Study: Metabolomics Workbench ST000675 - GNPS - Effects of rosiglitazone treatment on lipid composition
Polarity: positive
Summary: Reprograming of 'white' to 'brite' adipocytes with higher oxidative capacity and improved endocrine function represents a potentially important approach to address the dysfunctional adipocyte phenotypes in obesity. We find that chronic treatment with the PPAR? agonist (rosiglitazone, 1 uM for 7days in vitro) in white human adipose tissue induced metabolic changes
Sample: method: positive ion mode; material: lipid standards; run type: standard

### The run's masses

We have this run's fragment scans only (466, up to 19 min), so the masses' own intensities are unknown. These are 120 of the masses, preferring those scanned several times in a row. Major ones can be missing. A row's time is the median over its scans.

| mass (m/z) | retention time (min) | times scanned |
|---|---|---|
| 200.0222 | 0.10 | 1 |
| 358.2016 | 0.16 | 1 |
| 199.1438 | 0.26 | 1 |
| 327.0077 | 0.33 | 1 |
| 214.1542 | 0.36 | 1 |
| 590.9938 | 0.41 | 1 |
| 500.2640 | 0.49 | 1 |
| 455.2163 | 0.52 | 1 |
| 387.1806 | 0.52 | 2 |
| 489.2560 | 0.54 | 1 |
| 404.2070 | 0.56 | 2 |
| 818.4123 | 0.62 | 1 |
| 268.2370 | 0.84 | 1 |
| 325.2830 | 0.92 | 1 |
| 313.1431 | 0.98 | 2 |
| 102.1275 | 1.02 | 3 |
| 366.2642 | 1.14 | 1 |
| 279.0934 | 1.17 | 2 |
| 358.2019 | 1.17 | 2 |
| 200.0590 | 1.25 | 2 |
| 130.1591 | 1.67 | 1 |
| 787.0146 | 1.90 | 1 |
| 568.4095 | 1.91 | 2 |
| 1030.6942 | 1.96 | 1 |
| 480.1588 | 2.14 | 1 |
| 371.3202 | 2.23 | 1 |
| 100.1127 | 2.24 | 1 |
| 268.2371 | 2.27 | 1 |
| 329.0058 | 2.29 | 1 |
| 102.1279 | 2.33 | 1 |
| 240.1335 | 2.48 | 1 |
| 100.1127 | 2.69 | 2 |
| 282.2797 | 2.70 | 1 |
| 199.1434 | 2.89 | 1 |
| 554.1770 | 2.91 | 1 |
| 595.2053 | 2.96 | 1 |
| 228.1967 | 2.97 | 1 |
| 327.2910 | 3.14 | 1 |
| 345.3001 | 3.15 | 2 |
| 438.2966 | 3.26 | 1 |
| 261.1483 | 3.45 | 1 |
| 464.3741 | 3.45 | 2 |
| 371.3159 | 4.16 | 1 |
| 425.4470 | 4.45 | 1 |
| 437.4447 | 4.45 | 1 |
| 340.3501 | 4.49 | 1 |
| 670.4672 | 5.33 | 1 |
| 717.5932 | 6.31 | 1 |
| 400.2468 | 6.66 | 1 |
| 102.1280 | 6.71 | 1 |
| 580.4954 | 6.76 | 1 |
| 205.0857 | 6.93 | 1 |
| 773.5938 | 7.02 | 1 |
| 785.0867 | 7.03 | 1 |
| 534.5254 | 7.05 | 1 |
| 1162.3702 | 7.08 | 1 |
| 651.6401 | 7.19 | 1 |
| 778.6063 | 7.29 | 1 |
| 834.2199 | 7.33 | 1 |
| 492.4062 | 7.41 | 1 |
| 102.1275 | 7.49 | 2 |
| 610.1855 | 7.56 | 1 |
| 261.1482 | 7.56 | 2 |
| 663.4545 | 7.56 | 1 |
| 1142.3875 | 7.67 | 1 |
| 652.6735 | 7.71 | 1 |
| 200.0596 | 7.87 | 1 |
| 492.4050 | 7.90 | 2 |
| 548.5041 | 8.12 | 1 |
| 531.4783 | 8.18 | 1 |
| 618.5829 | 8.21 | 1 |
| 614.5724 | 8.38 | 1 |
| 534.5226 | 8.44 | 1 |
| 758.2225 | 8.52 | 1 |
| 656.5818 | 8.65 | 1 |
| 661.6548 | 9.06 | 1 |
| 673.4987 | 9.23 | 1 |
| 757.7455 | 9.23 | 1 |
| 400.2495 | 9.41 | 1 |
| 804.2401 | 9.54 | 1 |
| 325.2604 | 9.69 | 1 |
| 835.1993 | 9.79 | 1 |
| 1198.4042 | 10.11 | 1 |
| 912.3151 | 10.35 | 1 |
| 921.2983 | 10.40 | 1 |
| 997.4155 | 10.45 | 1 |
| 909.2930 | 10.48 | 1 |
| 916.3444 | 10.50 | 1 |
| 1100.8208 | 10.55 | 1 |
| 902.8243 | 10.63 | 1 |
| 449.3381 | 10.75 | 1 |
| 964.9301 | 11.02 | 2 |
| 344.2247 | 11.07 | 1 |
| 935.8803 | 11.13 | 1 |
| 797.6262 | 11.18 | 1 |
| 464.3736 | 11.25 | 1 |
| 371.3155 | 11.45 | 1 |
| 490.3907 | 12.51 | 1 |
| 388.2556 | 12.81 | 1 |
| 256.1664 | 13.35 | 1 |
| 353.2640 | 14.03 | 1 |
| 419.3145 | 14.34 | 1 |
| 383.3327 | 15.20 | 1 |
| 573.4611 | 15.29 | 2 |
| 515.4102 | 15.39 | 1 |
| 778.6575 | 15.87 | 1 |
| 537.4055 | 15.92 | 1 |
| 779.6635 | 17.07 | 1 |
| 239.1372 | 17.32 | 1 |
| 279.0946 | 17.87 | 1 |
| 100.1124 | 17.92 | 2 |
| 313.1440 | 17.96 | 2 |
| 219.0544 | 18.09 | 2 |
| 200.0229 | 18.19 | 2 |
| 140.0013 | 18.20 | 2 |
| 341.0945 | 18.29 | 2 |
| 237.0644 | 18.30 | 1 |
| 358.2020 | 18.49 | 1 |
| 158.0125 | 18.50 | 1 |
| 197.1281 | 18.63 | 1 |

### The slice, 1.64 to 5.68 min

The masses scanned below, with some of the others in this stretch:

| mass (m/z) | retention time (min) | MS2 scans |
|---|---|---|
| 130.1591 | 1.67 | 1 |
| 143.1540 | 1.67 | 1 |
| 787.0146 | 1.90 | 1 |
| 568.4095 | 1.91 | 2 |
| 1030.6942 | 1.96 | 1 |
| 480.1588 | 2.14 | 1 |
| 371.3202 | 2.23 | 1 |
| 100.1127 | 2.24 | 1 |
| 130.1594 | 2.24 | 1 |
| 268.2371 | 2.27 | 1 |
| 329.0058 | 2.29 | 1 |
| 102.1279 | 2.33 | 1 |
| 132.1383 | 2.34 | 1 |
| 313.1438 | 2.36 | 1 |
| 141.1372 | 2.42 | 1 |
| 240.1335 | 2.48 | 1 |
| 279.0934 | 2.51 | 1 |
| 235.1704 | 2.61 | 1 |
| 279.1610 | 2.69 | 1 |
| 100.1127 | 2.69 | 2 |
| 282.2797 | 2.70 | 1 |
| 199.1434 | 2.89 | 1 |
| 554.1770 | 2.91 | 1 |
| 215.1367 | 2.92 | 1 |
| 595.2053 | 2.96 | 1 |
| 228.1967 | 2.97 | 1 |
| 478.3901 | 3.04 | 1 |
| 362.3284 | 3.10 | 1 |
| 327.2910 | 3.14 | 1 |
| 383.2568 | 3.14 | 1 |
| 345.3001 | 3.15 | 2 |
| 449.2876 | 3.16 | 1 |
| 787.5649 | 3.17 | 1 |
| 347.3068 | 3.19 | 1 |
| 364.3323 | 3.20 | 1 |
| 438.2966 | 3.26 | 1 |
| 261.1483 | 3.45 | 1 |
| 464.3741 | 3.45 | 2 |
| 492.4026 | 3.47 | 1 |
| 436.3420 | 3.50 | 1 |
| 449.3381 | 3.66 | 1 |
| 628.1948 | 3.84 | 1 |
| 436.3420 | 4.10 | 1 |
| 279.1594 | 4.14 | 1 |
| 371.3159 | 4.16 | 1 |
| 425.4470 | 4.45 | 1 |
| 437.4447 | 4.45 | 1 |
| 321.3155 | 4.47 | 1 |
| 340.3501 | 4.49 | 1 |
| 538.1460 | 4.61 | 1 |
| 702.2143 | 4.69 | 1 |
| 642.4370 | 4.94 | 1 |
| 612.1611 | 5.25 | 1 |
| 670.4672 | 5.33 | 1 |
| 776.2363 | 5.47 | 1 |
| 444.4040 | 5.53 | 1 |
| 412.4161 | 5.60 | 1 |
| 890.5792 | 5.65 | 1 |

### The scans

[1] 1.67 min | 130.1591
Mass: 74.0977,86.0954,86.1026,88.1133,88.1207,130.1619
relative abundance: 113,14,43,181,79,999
Neutral losses: C3H6 to 88.1133, C4H8 to 74.0977. By mass alone: 88.1133 C5H14N+, 86.0954 C5H12N+, 74.0977 C4H12N+.

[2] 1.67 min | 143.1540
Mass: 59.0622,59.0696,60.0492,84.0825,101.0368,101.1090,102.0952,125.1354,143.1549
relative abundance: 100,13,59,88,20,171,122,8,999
Likely formula C8H18N2 ([M+H]+, ion C8H19N2+).

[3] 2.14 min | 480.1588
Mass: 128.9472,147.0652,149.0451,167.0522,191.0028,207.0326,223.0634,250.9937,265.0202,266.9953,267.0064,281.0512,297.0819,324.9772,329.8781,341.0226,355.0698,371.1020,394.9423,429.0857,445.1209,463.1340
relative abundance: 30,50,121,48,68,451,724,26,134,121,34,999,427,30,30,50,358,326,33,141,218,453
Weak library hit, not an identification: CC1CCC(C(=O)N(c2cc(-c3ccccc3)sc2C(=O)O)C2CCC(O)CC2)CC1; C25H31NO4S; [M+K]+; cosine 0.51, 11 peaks. Neutral losses: NH3 to 463.1340, H2O + NH3 to 445.1209.

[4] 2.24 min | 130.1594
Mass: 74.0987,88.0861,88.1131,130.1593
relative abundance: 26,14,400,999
Composition C8H20N+; not identified further. Class: Organonitrogen compounds.
Fragment ions: 130.1593 precursor | 88.1131 C5H14N+ loss of C3H6

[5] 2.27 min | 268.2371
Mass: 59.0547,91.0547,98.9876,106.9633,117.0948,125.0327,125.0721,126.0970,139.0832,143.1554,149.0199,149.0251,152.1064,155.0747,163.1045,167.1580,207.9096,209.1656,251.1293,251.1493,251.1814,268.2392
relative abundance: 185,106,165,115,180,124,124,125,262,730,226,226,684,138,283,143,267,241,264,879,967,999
Neutral losses: C3H9N to 209.1656. By mass alone: 143.1554 C8H19N2+.

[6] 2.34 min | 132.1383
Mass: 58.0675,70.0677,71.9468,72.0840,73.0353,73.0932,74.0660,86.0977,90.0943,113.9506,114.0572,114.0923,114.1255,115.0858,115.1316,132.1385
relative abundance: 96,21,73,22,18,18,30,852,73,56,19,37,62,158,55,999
Ion formula probably C7H18NO+. The call may need more than this one scan.
Fragment ions: 132.1385 precursor | 86.0977 C5H12N+ loss of C2H6O

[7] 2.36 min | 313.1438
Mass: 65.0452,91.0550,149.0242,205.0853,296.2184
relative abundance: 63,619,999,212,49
Likely Benzyl butyl phthalate, CCCCOC(=O)c1ccccc1C(=O)OCc1ccccc1 or a close isomer (C19H20O4, [M+H]+). Class: Benzene and substituted derivatives.
Fragment ions: 205.0853 C12H13O3+ loss of C7H8O | 149.0242 C8H5O3+ loss of C11H16O | 91.0550 C7H7+
Candidates for C19H20O4 [M+H]+, with the chance of each: Benzyl butyl phthalate, CCCCOC(=O)c1ccccc1C(=O)OCc1ccccc1, p=0.45 | other, p=0.55

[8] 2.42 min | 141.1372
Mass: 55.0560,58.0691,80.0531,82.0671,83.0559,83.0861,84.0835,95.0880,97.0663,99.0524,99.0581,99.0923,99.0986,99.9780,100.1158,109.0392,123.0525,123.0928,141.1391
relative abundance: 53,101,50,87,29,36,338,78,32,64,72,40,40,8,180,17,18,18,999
Unassigned.

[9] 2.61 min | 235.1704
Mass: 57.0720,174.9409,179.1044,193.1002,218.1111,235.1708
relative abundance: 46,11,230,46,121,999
Ion formula probably C15H23O2+. A better scan would help confirm this.

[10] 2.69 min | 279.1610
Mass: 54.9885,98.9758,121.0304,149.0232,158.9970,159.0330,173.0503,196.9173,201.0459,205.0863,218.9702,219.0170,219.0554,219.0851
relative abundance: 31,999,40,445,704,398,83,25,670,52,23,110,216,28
Reads as calcium adduct ion (CaC10H27N2O4+).

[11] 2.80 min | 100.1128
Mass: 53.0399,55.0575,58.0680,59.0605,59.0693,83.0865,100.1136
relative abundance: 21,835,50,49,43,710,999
Composition C6H14N+; not identified further.

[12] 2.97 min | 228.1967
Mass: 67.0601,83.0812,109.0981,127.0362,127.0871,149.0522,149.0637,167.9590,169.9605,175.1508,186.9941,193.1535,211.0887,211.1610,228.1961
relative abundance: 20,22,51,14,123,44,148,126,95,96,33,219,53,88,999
Composition C13H26NO2+; not identified further. A better scan would help confirm this.

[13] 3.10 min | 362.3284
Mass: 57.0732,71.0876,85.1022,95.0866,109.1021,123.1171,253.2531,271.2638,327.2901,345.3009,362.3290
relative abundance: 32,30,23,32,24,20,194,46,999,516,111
Likely the lipid MG 17:0 (C20H40O4, [M+NH4]+).
Fragment ions: 362.3290 precursor | 345.3009 C20H41O4+ loss of NH3 | 327.2901 C20H39O3+ loss of H2O + NH3 | 271.2638 C17H35O2+ loss of C3H9NO2 | 253.2531 C17H33O+

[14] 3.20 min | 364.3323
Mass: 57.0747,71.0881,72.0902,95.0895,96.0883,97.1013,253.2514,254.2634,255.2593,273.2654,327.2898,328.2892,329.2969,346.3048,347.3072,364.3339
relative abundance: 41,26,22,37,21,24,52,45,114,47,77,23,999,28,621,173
Candidate ion formulas, none certain: C22H42N3O+, score 0.92. If right, neutral C22H41N3O, [M+H]+. Under C22H42N3O+: fragment formulas: 347.3072 C22H39N2O+, 329.2969 C22H37N2+, 253.2514 C17H33O+. Neutral losses: NH3 to 347.3072, H2O + NH3 to 329.2969.

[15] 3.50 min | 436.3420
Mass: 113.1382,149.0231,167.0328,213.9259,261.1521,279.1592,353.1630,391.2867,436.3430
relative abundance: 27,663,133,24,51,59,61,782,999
Likely formula C26H42O4 ([M+NH4]+, ion C26H46NO4+). Class: Benzene and substituted derivatives.
Fragment ions: 436.3430 precursor | 391.2867 C24H39O4+ loss of C2H7N | 279.1592 C16H23O4+ loss of C10H23N | 167.0328 C8H7O4+ | 149.0231 C8H5O3+

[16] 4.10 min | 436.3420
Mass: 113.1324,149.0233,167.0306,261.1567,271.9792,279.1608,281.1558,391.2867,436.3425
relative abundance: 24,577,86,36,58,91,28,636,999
Likely formula C26H42O4 ([M+NH4]+, ion C26H46NO4+). Class: Benzene and substituted derivatives.
Fragment ions: 436.3425 precursor | 391.2867 C24H39O4+ loss of C2H7N | 279.1608 C16H23O4+ loss of C10H23N | 149.0233 C8H5O3+

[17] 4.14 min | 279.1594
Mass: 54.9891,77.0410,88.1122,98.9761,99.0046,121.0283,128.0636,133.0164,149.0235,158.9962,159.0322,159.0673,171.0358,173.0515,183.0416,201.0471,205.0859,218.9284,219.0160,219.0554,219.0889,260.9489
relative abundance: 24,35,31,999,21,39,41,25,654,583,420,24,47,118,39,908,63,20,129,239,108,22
Reads as calcium adduct ion (CaC10H27N2O4+).

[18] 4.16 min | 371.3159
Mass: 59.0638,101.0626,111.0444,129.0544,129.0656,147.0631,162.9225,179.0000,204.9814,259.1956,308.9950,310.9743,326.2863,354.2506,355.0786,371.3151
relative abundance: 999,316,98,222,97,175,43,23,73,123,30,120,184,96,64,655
Composition C22H43O4+; not identified further. A better scan would help confirm this.

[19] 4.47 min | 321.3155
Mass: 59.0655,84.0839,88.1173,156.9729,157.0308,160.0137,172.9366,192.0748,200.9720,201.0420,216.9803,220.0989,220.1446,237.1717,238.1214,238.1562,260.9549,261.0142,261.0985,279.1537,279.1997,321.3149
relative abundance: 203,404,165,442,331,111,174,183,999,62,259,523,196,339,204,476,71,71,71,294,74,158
Ion formula probably C22H41O+. A better scan would help confirm this.

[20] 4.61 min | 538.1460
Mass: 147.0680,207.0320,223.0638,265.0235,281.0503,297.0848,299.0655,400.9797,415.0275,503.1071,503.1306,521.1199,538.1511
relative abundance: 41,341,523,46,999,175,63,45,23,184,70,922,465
Likely siloxane background ion.

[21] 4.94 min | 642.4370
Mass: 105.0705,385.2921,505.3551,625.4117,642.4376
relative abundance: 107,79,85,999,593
Ion formula probably C38H60NO7+.
Fragment ions: 642.4376 precursor | 625.4117 C38H57O7+ loss of NH3 | 505.3551 C30H49O6+ loss of C8H11NO | 385.2921 C22H41O5+ | 105.0705 C8H9+
Candidates for C38H56O7 [M+NH4]+, with the chance of each: CCCCCCCCCCCCCCCC(=O)OCC(O)C1OC(c2ccc(C)cc2)OC2COC(c3ccc(C)cc3)OC21 (in silico), p=0.10 | other, p=0.90

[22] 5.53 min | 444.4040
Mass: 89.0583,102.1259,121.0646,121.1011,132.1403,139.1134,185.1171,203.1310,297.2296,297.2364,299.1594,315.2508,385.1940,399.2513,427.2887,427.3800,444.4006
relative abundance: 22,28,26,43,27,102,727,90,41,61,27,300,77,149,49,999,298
Composition C26H54NO4+; not identified further. Class: Fatty Acyls.
Fragment ions: 444.4006 precursor | 427.3800 C26H51O4+ loss of NH3 | 315.2508 C18H35O4+ loss of C8H19N | 185.1171 C10H17O3+ | 139.1134 C9H15O+ | 121.1011 C9H13+

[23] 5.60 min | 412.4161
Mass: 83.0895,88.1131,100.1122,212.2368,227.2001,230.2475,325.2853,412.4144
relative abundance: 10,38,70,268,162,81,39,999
Likely formula C26H53NO2 ([M+H]+, ion C26H54NO2+). Class: Fatty Acyls.
Fragment ions: 412.4144 precursor | 230.2475 C14H32NO+ loss of C12H22O | 227.2001 C14H27O2+ loss of C12H27N | 212.2368 C14H30N+ | 100.1122 C6H14N+ | 88.1131 C5H14N+
Candidates for C26H53NO2 [M+H]+, with the chance of each: N-dodecyl-N-(2-hydroxyethyl)dodecanamide, CCCCCCCCCCCCN(CCO)C(=O)CCCCCCCCCCC, p=0.18 | CCCCCCCCCCCCNCCOC(=O)CCCCCCCCCCC (in silico), p=0.05 | other, p=0.77

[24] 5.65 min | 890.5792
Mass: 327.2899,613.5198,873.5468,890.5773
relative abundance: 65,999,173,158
Likely formula C46H81O13P ([M+NH4]+, ion C46H85NO13P+). Class: Glycerophospholipids.
Fragment ions: 890.5773 precursor | 873.5468 C46H82O13P+ loss of NH3 | 613.5198 C40H69O4+ | 327.2899 C20H39O3+

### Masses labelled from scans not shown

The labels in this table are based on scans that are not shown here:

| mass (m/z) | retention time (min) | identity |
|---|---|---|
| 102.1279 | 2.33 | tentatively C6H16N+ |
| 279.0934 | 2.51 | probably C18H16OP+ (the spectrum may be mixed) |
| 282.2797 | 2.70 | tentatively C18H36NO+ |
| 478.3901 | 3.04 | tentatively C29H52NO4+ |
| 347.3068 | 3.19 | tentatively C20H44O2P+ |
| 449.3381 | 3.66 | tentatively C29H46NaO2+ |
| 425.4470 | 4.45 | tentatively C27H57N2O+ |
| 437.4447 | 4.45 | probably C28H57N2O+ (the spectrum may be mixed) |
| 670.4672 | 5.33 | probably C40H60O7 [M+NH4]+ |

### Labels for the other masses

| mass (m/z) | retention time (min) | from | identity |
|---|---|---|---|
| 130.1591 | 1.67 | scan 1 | unknown |
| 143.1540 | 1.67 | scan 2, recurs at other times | probably C8H18N2 [M+H]+ (perhaps background, or a peak's tail) |
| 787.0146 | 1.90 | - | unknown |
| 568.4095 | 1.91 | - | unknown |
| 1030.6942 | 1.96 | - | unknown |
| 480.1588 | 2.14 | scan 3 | unknown |
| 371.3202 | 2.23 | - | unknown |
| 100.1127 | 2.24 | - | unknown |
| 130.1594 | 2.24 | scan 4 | C8H20N+ |
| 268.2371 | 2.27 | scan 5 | unknown |
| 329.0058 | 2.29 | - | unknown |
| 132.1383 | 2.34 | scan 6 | tentatively C7H18NO+ |
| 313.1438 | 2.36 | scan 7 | likely Benzyl butyl phthalate or an isomer, C19H20O4 [M+H]+, usually a lab contaminant |
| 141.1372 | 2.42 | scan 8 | unknown |
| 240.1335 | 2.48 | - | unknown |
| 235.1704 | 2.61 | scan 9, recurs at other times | tentatively C15H23O2+ (perhaps background, or a peak's tail) |
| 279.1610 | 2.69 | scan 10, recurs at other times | probably a calcium adduct ion (perhaps background, or a peak's tail) |
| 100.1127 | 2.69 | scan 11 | probably C6H14N+ |
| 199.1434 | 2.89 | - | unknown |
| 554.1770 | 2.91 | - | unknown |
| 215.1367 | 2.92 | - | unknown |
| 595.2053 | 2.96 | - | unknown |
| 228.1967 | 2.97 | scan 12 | probably C13H26NO2+ |
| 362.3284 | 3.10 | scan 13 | likely MG 17:0, C20H40O4 [M+NH4]+ |
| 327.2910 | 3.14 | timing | probably [M+H-H2O]+ of the molecule that gives 362.3284 (likely MG 17:0) |
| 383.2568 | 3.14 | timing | probably [M+K]+ of the molecule that gives 362.3284 (likely MG 17:0) |
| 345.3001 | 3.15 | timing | probably [M+H]+ of the molecule that gives 362.3284 (likely MG 17:0) |
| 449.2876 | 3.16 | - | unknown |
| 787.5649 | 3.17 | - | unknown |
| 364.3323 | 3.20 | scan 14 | unknown |
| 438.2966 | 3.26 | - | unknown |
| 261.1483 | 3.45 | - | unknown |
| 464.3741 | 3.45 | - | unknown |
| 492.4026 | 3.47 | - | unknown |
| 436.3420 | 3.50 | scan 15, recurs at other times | probably C26H42O4 [M+NH4]+ (perhaps background, or a peak's tail) |
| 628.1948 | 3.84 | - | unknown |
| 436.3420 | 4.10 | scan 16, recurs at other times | probably C26H42O4 [M+NH4]+ (perhaps background, or a peak's tail) |
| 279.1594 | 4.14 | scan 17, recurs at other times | probably a calcium adduct ion (perhaps background, or a peak's tail) |
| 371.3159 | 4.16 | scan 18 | probably C22H43O4+ |
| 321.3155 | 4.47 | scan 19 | tentatively C22H41O+ |
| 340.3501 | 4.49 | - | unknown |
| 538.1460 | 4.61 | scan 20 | probably a siloxane background ion |
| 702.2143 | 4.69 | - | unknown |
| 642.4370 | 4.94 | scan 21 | tentatively C38H60NO7+ |
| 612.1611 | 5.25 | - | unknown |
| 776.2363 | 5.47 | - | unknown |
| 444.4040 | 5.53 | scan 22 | C26H54NO4+ |
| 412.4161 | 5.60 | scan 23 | probably C26H53NO2 [M+H]+ |
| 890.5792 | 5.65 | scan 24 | probably C46H81O13P [M+NH4]+ |

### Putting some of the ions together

- At 3.10 min, 4 masses probably come from one molecule, likely MG 17:0 (C20H40O4): 362.3284 [M+NH4]+, 345.3001 [M+H]+, 383.2568 [M+K]+ and 327.2910 [M+H-H2O]+.